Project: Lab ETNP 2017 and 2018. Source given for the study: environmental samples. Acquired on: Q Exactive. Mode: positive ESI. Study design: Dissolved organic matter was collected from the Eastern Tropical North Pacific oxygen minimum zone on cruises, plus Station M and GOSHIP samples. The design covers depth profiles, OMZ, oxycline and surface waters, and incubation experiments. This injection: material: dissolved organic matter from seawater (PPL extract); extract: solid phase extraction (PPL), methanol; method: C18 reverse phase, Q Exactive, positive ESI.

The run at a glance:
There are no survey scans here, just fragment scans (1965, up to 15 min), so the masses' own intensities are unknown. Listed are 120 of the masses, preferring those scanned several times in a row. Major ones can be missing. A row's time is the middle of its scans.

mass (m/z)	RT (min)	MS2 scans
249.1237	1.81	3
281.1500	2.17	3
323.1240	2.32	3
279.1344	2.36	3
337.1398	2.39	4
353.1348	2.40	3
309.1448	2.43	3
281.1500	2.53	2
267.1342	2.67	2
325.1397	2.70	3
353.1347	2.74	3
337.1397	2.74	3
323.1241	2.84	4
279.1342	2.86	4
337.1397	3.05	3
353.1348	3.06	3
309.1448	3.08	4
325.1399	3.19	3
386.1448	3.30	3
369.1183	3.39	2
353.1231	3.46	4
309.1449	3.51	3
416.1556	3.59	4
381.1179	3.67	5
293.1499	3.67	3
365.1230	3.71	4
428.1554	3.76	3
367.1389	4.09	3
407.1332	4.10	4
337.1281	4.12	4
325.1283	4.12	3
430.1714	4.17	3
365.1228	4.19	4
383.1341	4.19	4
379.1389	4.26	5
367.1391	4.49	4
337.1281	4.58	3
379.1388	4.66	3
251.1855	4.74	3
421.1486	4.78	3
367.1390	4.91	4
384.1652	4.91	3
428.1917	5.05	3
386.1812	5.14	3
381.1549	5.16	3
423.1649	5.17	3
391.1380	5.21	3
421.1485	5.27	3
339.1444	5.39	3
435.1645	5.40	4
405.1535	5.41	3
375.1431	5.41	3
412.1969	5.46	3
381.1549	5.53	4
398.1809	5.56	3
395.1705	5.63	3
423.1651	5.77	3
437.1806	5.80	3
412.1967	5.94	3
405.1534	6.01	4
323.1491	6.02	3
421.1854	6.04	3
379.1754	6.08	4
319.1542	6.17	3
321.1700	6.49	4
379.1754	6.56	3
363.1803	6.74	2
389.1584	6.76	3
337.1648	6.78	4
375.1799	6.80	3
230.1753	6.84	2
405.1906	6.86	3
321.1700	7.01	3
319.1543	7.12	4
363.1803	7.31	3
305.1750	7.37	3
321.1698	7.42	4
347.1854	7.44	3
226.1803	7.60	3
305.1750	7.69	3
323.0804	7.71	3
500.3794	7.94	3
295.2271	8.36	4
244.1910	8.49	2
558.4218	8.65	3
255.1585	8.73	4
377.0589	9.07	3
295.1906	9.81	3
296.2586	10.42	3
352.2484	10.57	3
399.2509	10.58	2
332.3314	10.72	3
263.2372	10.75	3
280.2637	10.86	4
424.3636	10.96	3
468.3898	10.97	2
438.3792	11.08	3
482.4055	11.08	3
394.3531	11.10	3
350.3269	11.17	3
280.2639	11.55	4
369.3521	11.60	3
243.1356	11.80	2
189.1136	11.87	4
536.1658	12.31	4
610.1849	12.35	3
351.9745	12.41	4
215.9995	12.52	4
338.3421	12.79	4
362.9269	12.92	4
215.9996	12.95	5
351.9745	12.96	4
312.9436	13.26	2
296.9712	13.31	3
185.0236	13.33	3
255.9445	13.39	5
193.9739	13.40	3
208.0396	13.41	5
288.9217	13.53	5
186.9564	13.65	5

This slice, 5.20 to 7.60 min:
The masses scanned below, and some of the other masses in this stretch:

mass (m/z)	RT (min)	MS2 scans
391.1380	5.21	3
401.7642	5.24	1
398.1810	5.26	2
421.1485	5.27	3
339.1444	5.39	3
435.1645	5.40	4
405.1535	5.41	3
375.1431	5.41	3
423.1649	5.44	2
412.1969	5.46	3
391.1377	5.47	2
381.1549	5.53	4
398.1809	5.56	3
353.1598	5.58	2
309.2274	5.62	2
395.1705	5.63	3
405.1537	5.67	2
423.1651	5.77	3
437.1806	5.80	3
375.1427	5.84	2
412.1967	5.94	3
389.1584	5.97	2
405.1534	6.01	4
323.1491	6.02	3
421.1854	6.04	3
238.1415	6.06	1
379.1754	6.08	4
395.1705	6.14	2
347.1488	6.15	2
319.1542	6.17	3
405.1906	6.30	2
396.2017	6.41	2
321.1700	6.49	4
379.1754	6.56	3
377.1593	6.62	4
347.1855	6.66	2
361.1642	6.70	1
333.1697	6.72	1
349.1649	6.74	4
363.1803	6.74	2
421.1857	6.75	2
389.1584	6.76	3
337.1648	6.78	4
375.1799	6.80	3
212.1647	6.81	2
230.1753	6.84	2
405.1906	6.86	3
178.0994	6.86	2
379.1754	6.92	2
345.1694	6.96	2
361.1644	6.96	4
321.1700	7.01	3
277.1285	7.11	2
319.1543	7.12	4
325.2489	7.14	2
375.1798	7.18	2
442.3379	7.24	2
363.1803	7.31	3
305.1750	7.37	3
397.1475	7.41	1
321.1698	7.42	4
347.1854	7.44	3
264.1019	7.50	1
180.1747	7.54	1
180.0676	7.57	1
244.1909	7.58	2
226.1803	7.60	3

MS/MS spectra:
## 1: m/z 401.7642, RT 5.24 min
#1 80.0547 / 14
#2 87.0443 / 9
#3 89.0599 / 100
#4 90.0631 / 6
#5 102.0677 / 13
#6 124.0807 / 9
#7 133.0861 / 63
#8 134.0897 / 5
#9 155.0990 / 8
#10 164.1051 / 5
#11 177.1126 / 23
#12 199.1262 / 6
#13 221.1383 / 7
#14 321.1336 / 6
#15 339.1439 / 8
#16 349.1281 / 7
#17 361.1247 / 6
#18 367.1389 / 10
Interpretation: By mass alone: 133.0861 C6H13O3+, 89.0599 C4H9O2+, 87.0443 C4H7O2+.

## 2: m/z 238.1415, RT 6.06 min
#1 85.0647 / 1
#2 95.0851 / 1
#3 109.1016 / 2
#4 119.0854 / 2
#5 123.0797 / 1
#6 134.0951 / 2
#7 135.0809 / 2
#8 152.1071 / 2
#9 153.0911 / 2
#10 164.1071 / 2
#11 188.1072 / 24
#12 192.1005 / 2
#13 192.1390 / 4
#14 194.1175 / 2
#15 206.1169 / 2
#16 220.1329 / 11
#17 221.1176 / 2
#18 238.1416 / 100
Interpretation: The ion is C11H21NNaO3+. This ion alone may not settle the call.

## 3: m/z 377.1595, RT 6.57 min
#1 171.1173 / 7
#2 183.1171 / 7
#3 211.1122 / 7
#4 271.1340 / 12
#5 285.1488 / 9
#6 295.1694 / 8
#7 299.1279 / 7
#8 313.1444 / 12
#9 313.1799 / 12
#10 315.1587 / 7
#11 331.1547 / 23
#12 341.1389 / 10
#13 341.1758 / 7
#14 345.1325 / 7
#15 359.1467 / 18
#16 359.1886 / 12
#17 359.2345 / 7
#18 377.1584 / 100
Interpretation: The ion is C20H25O7+.
Assigned peaks:
171.1173: C13H15+
183.1171: C14H15+
211.1122: C15H15O+
271.1340: C17H19O3+
285.1488: C18H21O3+ (loss of C2H4O4)
299.1279: C18H19O4+ (loss of C2H6O3)
313.1444: C19H21O4+ (loss of CH2O2 + H2O)
315.1587: C19H23O4+ (loss of CH2O3)
331.1547: C19H23O5+ (loss of CH2O2)
341.1389: C20H21O5+ (loss of 2 H2O)
377.1584: precursor

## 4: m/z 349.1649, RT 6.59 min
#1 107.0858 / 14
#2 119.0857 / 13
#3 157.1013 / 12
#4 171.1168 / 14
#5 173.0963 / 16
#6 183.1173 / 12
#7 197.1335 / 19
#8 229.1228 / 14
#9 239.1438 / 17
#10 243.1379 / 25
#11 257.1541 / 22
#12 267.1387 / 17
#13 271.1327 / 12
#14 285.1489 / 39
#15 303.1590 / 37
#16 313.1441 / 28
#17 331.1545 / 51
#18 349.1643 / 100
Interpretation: The ion is C19H25O6+.
Assigned peaks:
107.0858: C8H11+
119.0857: C9H11+
157.1013: C12H13+
171.1168: C13H15+
173.0963: C12H13O+
183.1173: C14H15+
197.1335: C15H17+
229.1228: C15H17O2+
239.1438: C17H19O+
243.1379: C16H19O2+
257.1541: C17H21O2+ (loss of C2H4O4)
267.1387: C18H19O2+
271.1327: C17H19O3+ (loss of C2H6O3)
285.1489: C18H21O3+ (loss of CH2O2 + H2O)
303.1590: C18H23O4+ (loss of CH2O2)
313.1441: C19H21O4+ (loss of 2 H2O)
331.1545: C19H23O5+ (loss of H2O)
349.1643: precursor

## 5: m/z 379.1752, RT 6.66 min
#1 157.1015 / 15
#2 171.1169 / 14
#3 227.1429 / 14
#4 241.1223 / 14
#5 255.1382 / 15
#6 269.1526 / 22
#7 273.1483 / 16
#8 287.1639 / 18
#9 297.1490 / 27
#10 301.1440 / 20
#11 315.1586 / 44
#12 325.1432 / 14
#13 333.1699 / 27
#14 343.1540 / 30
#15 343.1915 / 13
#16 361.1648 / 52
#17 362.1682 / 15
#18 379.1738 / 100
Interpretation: C20H27O7+; most likely C20H26O7 as [M+H]+. No structure assigned.
Assigned peaks:
157.1015: C12H13+
171.1169: C13H15+
227.1429: C16H19O+
241.1223: C16H17O2+
255.1382: C17H19O2+
273.1483: C17H21O3+
287.1639: C18H23O3+ (loss of C2H4O4)
297.1490: C19H21O3+
301.1440: C18H21O4+ (loss of C2H6O3)
315.1586: C19H23O4+ (loss of CH2O2 + H2O)
325.1432: C20H21O4+ (loss of 3 H2O)
333.1699: C19H25O5+ (loss of CH2O2)
343.1540: C20H23O5+ (loss of 2 H2O)
361.1648: C20H25O6+ (loss of H2O)
379.1738: precursor

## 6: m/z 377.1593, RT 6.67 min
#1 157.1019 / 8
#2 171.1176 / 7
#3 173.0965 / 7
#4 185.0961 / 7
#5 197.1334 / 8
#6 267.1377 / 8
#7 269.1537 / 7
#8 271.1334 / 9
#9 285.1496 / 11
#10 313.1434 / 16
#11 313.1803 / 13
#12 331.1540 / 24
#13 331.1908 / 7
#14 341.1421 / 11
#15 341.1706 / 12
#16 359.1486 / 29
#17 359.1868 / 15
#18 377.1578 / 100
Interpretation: The ion is C20H25O7+.
Assigned peaks:
157.1019: C12H13+
171.1176: C13H15+
173.0965: C12H13O+
185.0961: C13H13O+
197.1334: C15H17+
267.1377: C18H19O2+
269.1537: C18H21O2+
271.1334: C17H19O3+
285.1496: C18H21O3+ (loss of C2H4O4)
313.1434: C19H21O4+ (loss of CH2O2 + H2O)
331.1540: C19H23O5+ (loss of CH2O2)
359.1486: C20H23O6+ (loss of H2O)
377.1578: precursor

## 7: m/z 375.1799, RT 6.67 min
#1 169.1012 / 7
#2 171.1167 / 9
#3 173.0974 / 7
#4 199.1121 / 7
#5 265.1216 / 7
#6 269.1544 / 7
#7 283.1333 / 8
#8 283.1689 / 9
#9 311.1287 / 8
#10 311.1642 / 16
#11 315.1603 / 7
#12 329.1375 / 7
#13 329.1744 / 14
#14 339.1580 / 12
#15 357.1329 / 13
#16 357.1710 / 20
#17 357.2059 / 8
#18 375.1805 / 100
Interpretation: The ion is C21H27O6+.
Assigned peaks:
169.1012: C13H13+
171.1167: C13H15+
199.1121: C14H15O+
269.1544: C18H21O2+
283.1333: C18H19O3+ (loss of C3H8O3)
283.1689: C19H23O2+ (loss of C2H4O4)
311.1287: C19H19O4+
311.1642: C20H23O3+ (loss of CH2O2 + H2O)
315.1603: C19H23O4+ (loss of C2H4O2)
329.1744: C20H25O4+ (loss of CH2O2)
357.1710: C21H25O5+ (loss of H2O)
375.1805: precursor

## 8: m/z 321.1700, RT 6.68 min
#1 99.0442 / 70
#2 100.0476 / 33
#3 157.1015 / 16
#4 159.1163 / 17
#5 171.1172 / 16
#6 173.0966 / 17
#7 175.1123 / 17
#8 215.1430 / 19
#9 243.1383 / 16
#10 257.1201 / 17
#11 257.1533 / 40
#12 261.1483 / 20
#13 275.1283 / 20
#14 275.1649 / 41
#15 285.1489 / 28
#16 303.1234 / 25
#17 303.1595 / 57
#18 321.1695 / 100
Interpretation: C18H25O5+; most likely C18H24O5 as [M+H]+. No structure assigned.
Assigned peaks:
99.0442: C5H7O2+
157.1015: C12H13+
159.1163: C12H15+
171.1172: C13H15+
173.0966: C12H13O+
175.1123: C12H15O+
215.1430: C15H19O+
243.1383: C16H19O2+ (loss of C2H6O3)
257.1533: C17H21O2+ (loss of CH2O2 + H2O)
261.1483: C16H21O3+ (loss of C2H4O2)
275.1283: C16H19O4+ (loss of C2H6O)
275.1649: C17H23O3+ (loss of CH2O2)
285.1489: C18H21O3+ (loss of 2 H2O)
303.1595: C18H23O4+ (loss of H2O)
321.1695: precursor

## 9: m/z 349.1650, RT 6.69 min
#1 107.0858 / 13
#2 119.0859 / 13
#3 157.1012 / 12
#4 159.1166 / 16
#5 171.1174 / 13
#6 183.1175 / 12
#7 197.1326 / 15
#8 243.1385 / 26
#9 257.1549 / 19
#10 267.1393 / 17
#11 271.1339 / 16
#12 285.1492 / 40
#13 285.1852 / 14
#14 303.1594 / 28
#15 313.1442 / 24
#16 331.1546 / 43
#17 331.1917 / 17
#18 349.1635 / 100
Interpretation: C19H25O6+; most likely C19H24O6 as [M+H]+. No structure assigned.
Assigned peaks:
107.0858: C8H11+
119.0859: C9H11+
157.1012: C12H13+
159.1166: C12H15+
171.1174: C13H15+
183.1175: C14H15+
197.1326: C15H17+
243.1385: C16H19O2+
257.1549: C17H21O2+ (loss of C2H4O4)
267.1393: C18H19O2+
271.1339: C17H19O3+ (loss of C2H6O3)
285.1492: C18H21O3+ (loss of CH2O2 + H2O)
303.1594: C18H23O4+ (loss of CH2O2)
313.1442: C19H21O4+ (loss of 2 H2O)
331.1546: C19H23O5+ (loss of H2O)
349.1635: precursor

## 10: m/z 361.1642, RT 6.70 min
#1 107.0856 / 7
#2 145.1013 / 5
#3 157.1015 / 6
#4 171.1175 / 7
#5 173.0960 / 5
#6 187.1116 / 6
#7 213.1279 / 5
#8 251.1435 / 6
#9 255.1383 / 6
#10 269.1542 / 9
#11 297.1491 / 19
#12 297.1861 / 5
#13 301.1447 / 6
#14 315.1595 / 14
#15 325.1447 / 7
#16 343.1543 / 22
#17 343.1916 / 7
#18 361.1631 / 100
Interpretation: The ion is C20H25O6+.
Assigned peaks:
107.0856: C8H11+
145.1013: C11H13+
157.1015: C12H13+
171.1175: C13H15+
173.0960: C12H13O+
187.1116: C13H15O+
213.1279: C15H17O+
251.1435: C18H19O+
255.1383: C17H19O2+
269.1542: C18H21O2+ (loss of C2H4O4)
297.1491: C19H21O3+ (loss of CH2O2 + H2O)
301.1447: C18H21O4+ (loss of C2H4O2)
315.1595: C19H23O4+ (loss of CH2O2)
325.1447: C20H21O4+ (loss of 2 H2O)
343.1543: C20H23O5+ (loss of H2O)
361.1631: precursor

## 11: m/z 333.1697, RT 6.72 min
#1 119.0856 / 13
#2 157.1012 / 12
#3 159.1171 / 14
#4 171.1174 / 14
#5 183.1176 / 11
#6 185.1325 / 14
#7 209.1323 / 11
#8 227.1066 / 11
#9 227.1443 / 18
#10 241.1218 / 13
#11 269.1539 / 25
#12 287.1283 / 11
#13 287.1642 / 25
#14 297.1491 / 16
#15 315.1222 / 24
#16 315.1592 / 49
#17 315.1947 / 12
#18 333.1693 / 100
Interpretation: The ion is C19H25O5+.
Assigned peaks:
119.0856: C9H11+
157.1012: C12H13+
159.1171: C12H15+
171.1174: C13H15+
183.1176: C14H15+
185.1325: C14H17+
209.1323: C16H17+
227.1066: C15H15O2+
227.1443: C16H19O+
241.1218: C16H17O2+ (loss of C3H8O3)
269.1539: C18H21O2+ (loss of CH2O2 + H2O)
287.1283: C17H19O4+ (loss of C2H6O)
287.1642: C18H23O3+ (loss of CH2O2)
297.1491: C19H21O3+ (loss of 2 H2O)
315.1592: C19H23O4+ (loss of H2O)
333.1693: precursor

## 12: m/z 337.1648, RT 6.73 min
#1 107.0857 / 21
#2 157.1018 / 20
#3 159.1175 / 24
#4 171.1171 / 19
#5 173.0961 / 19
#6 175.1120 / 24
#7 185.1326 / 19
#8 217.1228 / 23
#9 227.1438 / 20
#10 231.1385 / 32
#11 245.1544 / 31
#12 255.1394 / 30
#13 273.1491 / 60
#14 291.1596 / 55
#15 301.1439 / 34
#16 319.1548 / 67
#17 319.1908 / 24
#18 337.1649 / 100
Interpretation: C18H25O6+; most likely C18H24O6 as [M+H]+. No structure assigned.
Assigned peaks:
107.0857: C8H11+
157.1018: C12H13+
159.1175: C12H15+
171.1171: C13H15+
173.0961: C12H13O+
175.1120: C12H15O+
185.1326: C14H17+
217.1228: C14H17O2+
227.1438: C16H19O+
231.1385: C15H19O2+
245.1544: C16H21O2+ (loss of C2H4O4)
273.1491: C17H21O3+ (loss of CH2O2 + H2O)
291.1596: C17H23O4+ (loss of CH2O2)
301.1439: C18H21O4+ (loss of 2 H2O)
319.1548: C18H23O5+ (loss of H2O)
337.1649: precursor

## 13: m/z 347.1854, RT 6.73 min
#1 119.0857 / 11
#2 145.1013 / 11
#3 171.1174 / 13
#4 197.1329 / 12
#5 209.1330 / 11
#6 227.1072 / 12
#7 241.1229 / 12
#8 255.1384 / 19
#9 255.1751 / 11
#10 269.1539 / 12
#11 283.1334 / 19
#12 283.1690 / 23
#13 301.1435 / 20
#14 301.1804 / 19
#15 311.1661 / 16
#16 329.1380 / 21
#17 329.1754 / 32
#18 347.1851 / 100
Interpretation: The ion is C20H27O5+.
Assigned peaks:
119.0857: C9H11+
145.1013: C11H13+
171.1174: C13H15+
197.1329: C15H17+
209.1330: C16H17+
227.1072: C15H15O2+
241.1229: C16H17O2+
255.1384: C17H19O2+ (loss of C3H8O3)
255.1751: C18H23O+ (loss of C2H4O4)
269.1539: C18H21O2+ (loss of C2H6O3)
283.1334: C18H19O3+
283.1690: C19H23O2+ (loss of CH2O2 + H2O)
301.1435: C18H21O4+ (loss of C2H6O)
301.1804: C19H25O3+ (loss of CH2O2)
329.1754: C20H25O4+ (loss of H2O)
347.1851: precursor

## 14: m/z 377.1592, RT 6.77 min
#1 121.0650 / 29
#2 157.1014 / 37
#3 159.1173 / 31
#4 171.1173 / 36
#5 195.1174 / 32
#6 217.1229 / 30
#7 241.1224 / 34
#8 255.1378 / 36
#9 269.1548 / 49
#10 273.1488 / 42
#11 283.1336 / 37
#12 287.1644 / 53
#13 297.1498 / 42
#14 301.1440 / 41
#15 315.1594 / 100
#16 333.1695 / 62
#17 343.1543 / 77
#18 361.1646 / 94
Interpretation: The ion is C20H25O7+.
Assigned peaks:
121.0650: C8H9O+
157.1014: C12H13+
159.1173: C12H15+
171.1173: C13H15+
195.1174: C15H15+
217.1229: C14H17O2+
241.1224: C16H17O2+
255.1378: C17H19O2+
269.1548: C18H21O2+
273.1488: C17H21O3+
283.1336: C18H19O3+ (loss of C2H6O4)
287.1644: C18H23O3+ (loss of C2H2O4)
297.1498: C19H21O3+ (loss of CH4O4)
301.1440: C18H21O4+ (loss of C2H4O3)
315.1594: C19H23O4+ (loss of CH2O3)
333.1695: C19H25O5+ (loss of CO2)

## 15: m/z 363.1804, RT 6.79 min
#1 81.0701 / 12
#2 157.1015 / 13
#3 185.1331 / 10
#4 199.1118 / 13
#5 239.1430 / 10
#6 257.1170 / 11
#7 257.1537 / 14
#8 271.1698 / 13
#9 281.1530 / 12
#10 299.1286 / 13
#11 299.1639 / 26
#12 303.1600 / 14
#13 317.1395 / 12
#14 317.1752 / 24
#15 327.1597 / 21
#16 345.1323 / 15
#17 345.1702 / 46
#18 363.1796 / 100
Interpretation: C20H27O6+; most likely C20H26O6 as [M+H]+. No structure assigned.
Assigned peaks:
81.0701: C6H9+
157.1015: C12H13+
185.1331: C14H17+
199.1118: C14H15O+
239.1430: C17H19O+
257.1170: C16H17O3+
257.1537: C17H21O2+
271.1698: C18H23O2+ (loss of C2H4O4)
281.1530: C19H21O2+
299.1286: C18H19O4+
299.1639: C19H23O3+ (loss of CH2O2 + H2O)
303.1600: C18H23O4+ (loss of C2H4O2)
317.1395: C18H21O5+ (loss of C2H6O)
317.1752: C19H25O4+ (loss of CH2O2)
327.1597: C20H23O4+ (loss of 2 H2O)
345.1702: C20H25O5+ (loss of H2O)
363.1796: precursor

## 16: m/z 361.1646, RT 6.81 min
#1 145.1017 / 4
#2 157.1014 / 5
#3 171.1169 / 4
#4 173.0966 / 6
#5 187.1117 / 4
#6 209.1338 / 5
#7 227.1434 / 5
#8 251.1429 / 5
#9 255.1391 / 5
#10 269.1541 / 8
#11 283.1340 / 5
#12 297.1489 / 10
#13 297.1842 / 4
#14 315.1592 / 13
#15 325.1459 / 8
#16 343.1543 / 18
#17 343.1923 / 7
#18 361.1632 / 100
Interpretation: The ion is C20H25O6+.
Assigned peaks:
145.1017: C11H13+
157.1014: C12H13+
171.1169: C13H15+
173.0966: C12H13O+
187.1117: C13H15O+
227.1434: C16H19O+
251.1429: C18H19O+
255.1391: C17H19O2+
269.1541: C18H21O2+ (loss of C2H4O4)
283.1340: C18H19O3+ (loss of C2H6O3)
297.1489: C19H21O3+ (loss of CH2O2 + H2O)
315.1592: C19H23O4+ (loss of CH2O2)
343.1543: C20H23O5+ (loss of H2O)
361.1632: precursor

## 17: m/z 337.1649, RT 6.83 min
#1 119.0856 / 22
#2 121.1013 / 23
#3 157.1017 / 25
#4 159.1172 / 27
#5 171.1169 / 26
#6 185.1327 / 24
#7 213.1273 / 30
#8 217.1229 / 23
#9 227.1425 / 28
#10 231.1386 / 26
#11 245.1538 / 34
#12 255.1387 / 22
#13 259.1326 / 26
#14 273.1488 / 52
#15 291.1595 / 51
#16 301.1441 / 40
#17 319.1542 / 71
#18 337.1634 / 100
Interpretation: C18H25O6+; most likely C18H24O6 as [M+H]+. No structure assigned.
Assigned peaks:
119.0856: C9H11+
121.1013: C9H13+
157.1017: C12H13+
159.1172: C12H15+
171.1169: C13H15+
185.1327: C14H17+
213.1273: C15H17O+
217.1229: C14H17O2+
227.1425: C16H19O+
231.1386: C15H19O2+
245.1538: C16H21O2+ (loss of C2H4O4)
255.1387: C17H19O2+
259.1326: C16H19O3+ (loss of C2H6O3)
273.1488: C17H21O3+ (loss of CH2O2 + H2O)
291.1595: C17H23O4+ (loss of CH2O2)
301.1441: C18H21O4+ (loss of 2 H2O)
319.1542: C18H23O5+ (loss of H2O)
337.1634: precursor

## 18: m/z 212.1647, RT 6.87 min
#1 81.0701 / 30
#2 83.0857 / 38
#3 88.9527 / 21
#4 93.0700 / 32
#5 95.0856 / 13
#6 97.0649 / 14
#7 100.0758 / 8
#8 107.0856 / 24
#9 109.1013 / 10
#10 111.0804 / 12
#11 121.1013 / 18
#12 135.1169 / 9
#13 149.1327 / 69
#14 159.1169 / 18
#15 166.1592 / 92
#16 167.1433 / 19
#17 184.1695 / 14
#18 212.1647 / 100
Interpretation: The ion is C12H22NO2+.
Assigned peaks:
81.0701: C6H9+
83.0857: C6H11+
93.0700: C7H9+
95.0856: C7H11+
97.0649: C6H9O+
100.0758: C5H10NO+
107.0856: C8H11+
109.1013: C8H13+
111.0804: C7H11O+
121.1013: C9H13+ (loss of C3H9NO2)
135.1169: C10H15+ (loss of C2H7NO2)
149.1327: C11H17+ (loss of CH5NO2)
159.1169: C12H15+ (loss of 2 H2O + NH3)
166.1592: C11H20N+ (loss of CH2O2)
167.1433: C11H19O+ (loss of CH3NO)
184.1695: C11H22NO+ (loss of CO)
212.1647: precursor

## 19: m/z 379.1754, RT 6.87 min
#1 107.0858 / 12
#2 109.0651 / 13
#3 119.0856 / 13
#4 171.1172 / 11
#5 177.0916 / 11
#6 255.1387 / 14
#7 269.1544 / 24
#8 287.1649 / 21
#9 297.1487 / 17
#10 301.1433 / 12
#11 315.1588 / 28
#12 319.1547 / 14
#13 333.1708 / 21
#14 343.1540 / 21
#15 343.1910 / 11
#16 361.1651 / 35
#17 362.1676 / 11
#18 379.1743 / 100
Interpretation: C20H27O7+; most likely C20H26O7 as [M+H]+. No structure assigned.
Assigned peaks:
107.0858: C8H11+
109.0651: C7H9O+
119.0856: C9H11+
171.1172: C13H15+
177.0916: C11H13O2+
255.1387: C17H19O2+
269.1544: C18H21O2+
287.1649: C18H23O3+ (loss of C2H4O4)
297.1487: C19H21O3+
301.1433: C18H21O4+ (loss of C2H6O3)
315.1588: C19H23O4+ (loss of CH2O2 + H2O)
319.1547: C18H23O5+ (loss of C2H4O2)
333.1708: C19H25O5+ (loss of CH2O2)
343.1540: C20H23O5+ (loss of 2 H2O)
361.1651: C20H25O6+ (loss of H2O)
379.1743: precursor

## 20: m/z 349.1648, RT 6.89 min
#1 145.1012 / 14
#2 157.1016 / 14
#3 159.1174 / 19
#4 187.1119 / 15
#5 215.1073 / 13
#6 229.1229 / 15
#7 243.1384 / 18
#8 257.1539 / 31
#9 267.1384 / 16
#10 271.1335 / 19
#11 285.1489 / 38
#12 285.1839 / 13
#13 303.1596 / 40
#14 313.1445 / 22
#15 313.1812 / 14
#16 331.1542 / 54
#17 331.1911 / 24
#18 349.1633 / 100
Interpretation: C19H25O6+; most likely C19H24O6 as [M+H]+. No structure assigned.
Assigned peaks:
145.1012: C11H13+
157.1016: C12H13+
159.1174: C12H15+
187.1119: C13H15O+
215.1073: C14H15O2+
229.1229: C15H17O2+
243.1384: C16H19O2+
257.1539: C17H21O2+ (loss of C2H4O4)
267.1384: C18H19O2+
271.1335: C17H19O3+ (loss of C2H6O3)
285.1489: C18H21O3+ (loss of CH2O2 + H2O)
303.1596: C18H23O4+ (loss of CH2O2)
313.1445: C19H21O4+ (loss of 2 H2O)
331.1542: C19H23O5+ (loss of H2O)
349.1633: precursor

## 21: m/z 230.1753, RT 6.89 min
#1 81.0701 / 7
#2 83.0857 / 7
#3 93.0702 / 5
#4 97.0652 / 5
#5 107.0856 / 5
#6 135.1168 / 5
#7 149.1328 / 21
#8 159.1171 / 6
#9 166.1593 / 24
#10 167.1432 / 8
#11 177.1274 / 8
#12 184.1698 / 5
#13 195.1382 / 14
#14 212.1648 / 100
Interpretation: C12H24NO3+; most likely C12H23NO3 as [M+H]+. No structure assigned.
Ranked candidates for C12H23NO3 [M+H]+:
12-amino-12-oxododecanoic acid, NC(=O)CCCCCCCCCCC(=O)O (in silico), p=0.21
other, p=0.79
Assigned peaks:
81.0701: C6H9+
83.0857: C6H11+
93.0702: C7H9+
97.0652: C6H9O+
107.0856: C8H11+
135.1168: C10H15+
149.1328: C11H17+
159.1171: C12H15+
166.1593: C11H20N+ (loss of CH2O2 + H2O)
167.1432: C11H19O+ (loss of CH5NO2)
177.1274: C12H17O+ (loss of 2 H2O + NH3)
184.1698: C11H22NO+ (loss of CH2O2)
195.1382: C12H19O2+ (loss of H2O + NH3)
212.1648: C12H22NO2+ (loss of H2O)

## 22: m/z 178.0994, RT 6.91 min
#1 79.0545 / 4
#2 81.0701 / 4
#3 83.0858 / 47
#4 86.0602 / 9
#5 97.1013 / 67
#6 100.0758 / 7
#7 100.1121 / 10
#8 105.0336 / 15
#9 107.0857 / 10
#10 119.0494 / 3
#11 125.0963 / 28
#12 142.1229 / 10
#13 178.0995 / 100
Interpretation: Tentatively 8-chlorooctanamide, NC(=O)CCCCCCCCl (C8H16ClNO, [M+H]+).
Ranked candidates for C8H16ClNO [M+H]+:
8-chlorooctanamide, NC(=O)CCCCCCCCl, p=0.64
other, p=0.36
Assigned peaks:
79.0545: C6H7+
81.0701: C6H9+
83.0858: C6H11+ (loss of C2H6ClNO)
86.0602: C4H8NO+ (loss of C4H9Cl)
97.1013: C7H13+ (loss of CH4ClNO)
100.0758: C5H10NO+ (loss of C3H7Cl)
100.1121: C6H14N+ (loss of C2H3ClO)
142.1229: C8H16NO+ (loss of HCl)
178.0995: precursor

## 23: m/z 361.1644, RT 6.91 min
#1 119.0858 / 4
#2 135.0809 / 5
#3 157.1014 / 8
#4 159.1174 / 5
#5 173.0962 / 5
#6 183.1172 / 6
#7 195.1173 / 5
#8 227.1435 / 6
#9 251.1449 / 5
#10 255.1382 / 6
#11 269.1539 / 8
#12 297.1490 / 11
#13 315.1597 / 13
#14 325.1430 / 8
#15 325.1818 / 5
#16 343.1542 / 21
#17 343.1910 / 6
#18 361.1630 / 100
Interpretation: The ion is C20H25O6+.
Assigned peaks:
119.0858: C9H11+
135.0809: C9H11O+
157.1014: C12H13+
159.1174: C12H15+
173.0962: C12H13O+
183.1172: C14H15+
195.1173: C15H15+
227.1435: C16H19O+
255.1382: C17H19O2+
269.1539: C18H21O2+ (loss of C2H4O4)
297.1490: C19H21O3+ (loss of CH2O2 + H2O)
315.1597: C19H23O4+ (loss of CH2O2)
325.1430: C20H21O4+ (loss of 2 H2O)
343.1542: C20H23O5+ (loss of H2O)
361.1630: precursor

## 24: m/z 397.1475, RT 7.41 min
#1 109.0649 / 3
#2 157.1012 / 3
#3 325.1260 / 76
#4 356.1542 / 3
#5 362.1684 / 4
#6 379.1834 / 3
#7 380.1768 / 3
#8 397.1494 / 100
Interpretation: Best ion formula, uncertain: C17H26NaO9+. This ion alone may not settle the call.
Assigned peaks:
109.0649: C7H9O+
157.1012: C12H13+
325.1260: C14H22NaO7+ (loss of C3H4O2)
397.1494: precursor

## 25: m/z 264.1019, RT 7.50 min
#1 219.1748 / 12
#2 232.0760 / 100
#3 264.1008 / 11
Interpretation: C17H14NO2+; most likely C17H13NO2 as [M+H]+. No structure assigned.
Ranked candidates for C17H13NO2 [M+H]+:
methyl 2-cyano-3,3-diphenylprop-2-enoate, COC(=O)C(C#N)=C(c1ccccc1)c1ccccc1, p=0.21
other, p=0.79
Assigned peaks:
232.0760: C16H10NO+ (loss of CH4O)
264.1008: precursor

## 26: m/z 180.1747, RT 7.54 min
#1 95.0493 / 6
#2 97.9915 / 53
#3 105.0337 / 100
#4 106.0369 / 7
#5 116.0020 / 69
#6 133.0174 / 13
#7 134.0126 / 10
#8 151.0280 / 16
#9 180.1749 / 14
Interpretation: The ion is C12H22N+. This scan alone may not settle the call. Some main peaks are unassigned, so the spectrum may be mixed.

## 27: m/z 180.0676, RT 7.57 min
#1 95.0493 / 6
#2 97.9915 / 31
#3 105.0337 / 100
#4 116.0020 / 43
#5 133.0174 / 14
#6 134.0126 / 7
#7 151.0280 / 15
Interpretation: Probably not a sample metabolite as such: calcium adduct ion, CaC6H15NONa+.

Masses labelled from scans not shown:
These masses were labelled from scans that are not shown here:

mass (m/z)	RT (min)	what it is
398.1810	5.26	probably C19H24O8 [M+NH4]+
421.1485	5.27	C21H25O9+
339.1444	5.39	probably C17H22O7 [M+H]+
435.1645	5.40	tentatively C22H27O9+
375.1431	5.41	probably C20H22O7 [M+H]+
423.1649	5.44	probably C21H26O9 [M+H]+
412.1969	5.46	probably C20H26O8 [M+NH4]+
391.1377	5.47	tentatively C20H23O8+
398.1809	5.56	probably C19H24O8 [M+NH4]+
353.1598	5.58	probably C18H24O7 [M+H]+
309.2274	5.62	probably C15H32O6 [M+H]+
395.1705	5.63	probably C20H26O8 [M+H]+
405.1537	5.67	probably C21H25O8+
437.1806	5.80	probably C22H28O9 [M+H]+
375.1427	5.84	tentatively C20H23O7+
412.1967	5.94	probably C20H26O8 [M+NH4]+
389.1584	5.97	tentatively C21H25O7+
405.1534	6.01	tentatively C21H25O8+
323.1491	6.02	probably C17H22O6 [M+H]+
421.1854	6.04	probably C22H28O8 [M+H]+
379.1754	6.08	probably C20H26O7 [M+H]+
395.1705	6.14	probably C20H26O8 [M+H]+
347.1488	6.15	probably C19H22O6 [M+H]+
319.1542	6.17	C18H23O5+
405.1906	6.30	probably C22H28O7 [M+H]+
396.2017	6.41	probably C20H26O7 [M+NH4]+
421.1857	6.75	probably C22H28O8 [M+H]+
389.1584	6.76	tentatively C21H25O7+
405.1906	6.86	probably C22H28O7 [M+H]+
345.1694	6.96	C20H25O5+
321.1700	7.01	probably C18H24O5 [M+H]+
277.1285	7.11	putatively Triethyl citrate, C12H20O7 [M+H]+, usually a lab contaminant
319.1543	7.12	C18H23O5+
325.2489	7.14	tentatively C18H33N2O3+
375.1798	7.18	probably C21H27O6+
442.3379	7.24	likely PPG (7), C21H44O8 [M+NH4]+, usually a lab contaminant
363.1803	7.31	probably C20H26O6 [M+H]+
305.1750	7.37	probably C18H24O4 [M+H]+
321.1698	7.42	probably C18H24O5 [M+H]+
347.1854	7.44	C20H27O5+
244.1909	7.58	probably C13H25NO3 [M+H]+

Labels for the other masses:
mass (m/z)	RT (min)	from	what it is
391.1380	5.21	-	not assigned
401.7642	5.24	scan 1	not assigned
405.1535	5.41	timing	probably [M+H-H2O]+ of the molecule that gives 423.1649 (C21H26O9)
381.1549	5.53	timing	probably [M+H]+ of the molecule that gives 398.1809 (C19H24O8)
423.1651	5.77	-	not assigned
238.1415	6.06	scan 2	probably C11H21NNaO3+
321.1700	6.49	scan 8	probably C18H24O5 [M+H]+
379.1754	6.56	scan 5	probably C20H26O7 [M+H]+
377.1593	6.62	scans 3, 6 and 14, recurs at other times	C20H25O7+ (perhaps background, or a peak's tail)
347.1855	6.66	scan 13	C20H27O5+
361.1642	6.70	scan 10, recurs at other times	C20H25O6+ (perhaps background, or a peak's tail)
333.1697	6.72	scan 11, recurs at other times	C19H25O5+ (perhaps background, or a peak's tail)
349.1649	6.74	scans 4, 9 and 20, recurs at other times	probably C19H24O6 [M+H]+ (perhaps background, or a peak's tail)
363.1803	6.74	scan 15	probably C20H26O6 [M+H]+
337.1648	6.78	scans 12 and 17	probably C18H24O6 [M+H]+
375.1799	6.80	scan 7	C21H27O6+
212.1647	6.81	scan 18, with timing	probably [M+H-H2O]+ of the molecule that gives 230.1753 (C12H23NO3)
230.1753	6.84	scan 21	probably C12H23NO3 [M+H]+
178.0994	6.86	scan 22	tentatively 8-chlorooctanamide, C8H16ClNO [M+H]+
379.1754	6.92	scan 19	probably C20H26O7 [M+H]+
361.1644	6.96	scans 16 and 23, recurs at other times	C20H25O6+ (perhaps background, or a peak's tail)
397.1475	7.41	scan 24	tentatively C17H26NaO9+
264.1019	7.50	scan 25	probably C17H13NO2 [M+H]+
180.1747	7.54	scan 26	probably C12H22N+ (the spectrum may be mixed)
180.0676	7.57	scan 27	probably a calcium adduct ion
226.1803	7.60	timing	probably [M+H-H2O]+ of the molecule that gives 244.1909 (C13H25NO3)

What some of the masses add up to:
- At 5.44 min, 2 masses probably come from one molecule, C21H26O9: 423.1649 [M+H]+ and 405.1535 [M+H-H2O]+.
- At 5.56 min, 2 masses probably come from one molecule, C19H24O8: 398.1809 [M+NH4]+ and 381.1549 [M+H]+.
- At 6.84 min, 2 masses probably come from one molecule, C12H23NO3: 230.1753 [M+H]+ and 212.1647 [M+H-H2O]+.
- At 7.58 min, 2 masses probably come from one molecule, C13H25NO3: 244.1909 [M+H]+ and 226.1803 [M+H-H2O]+.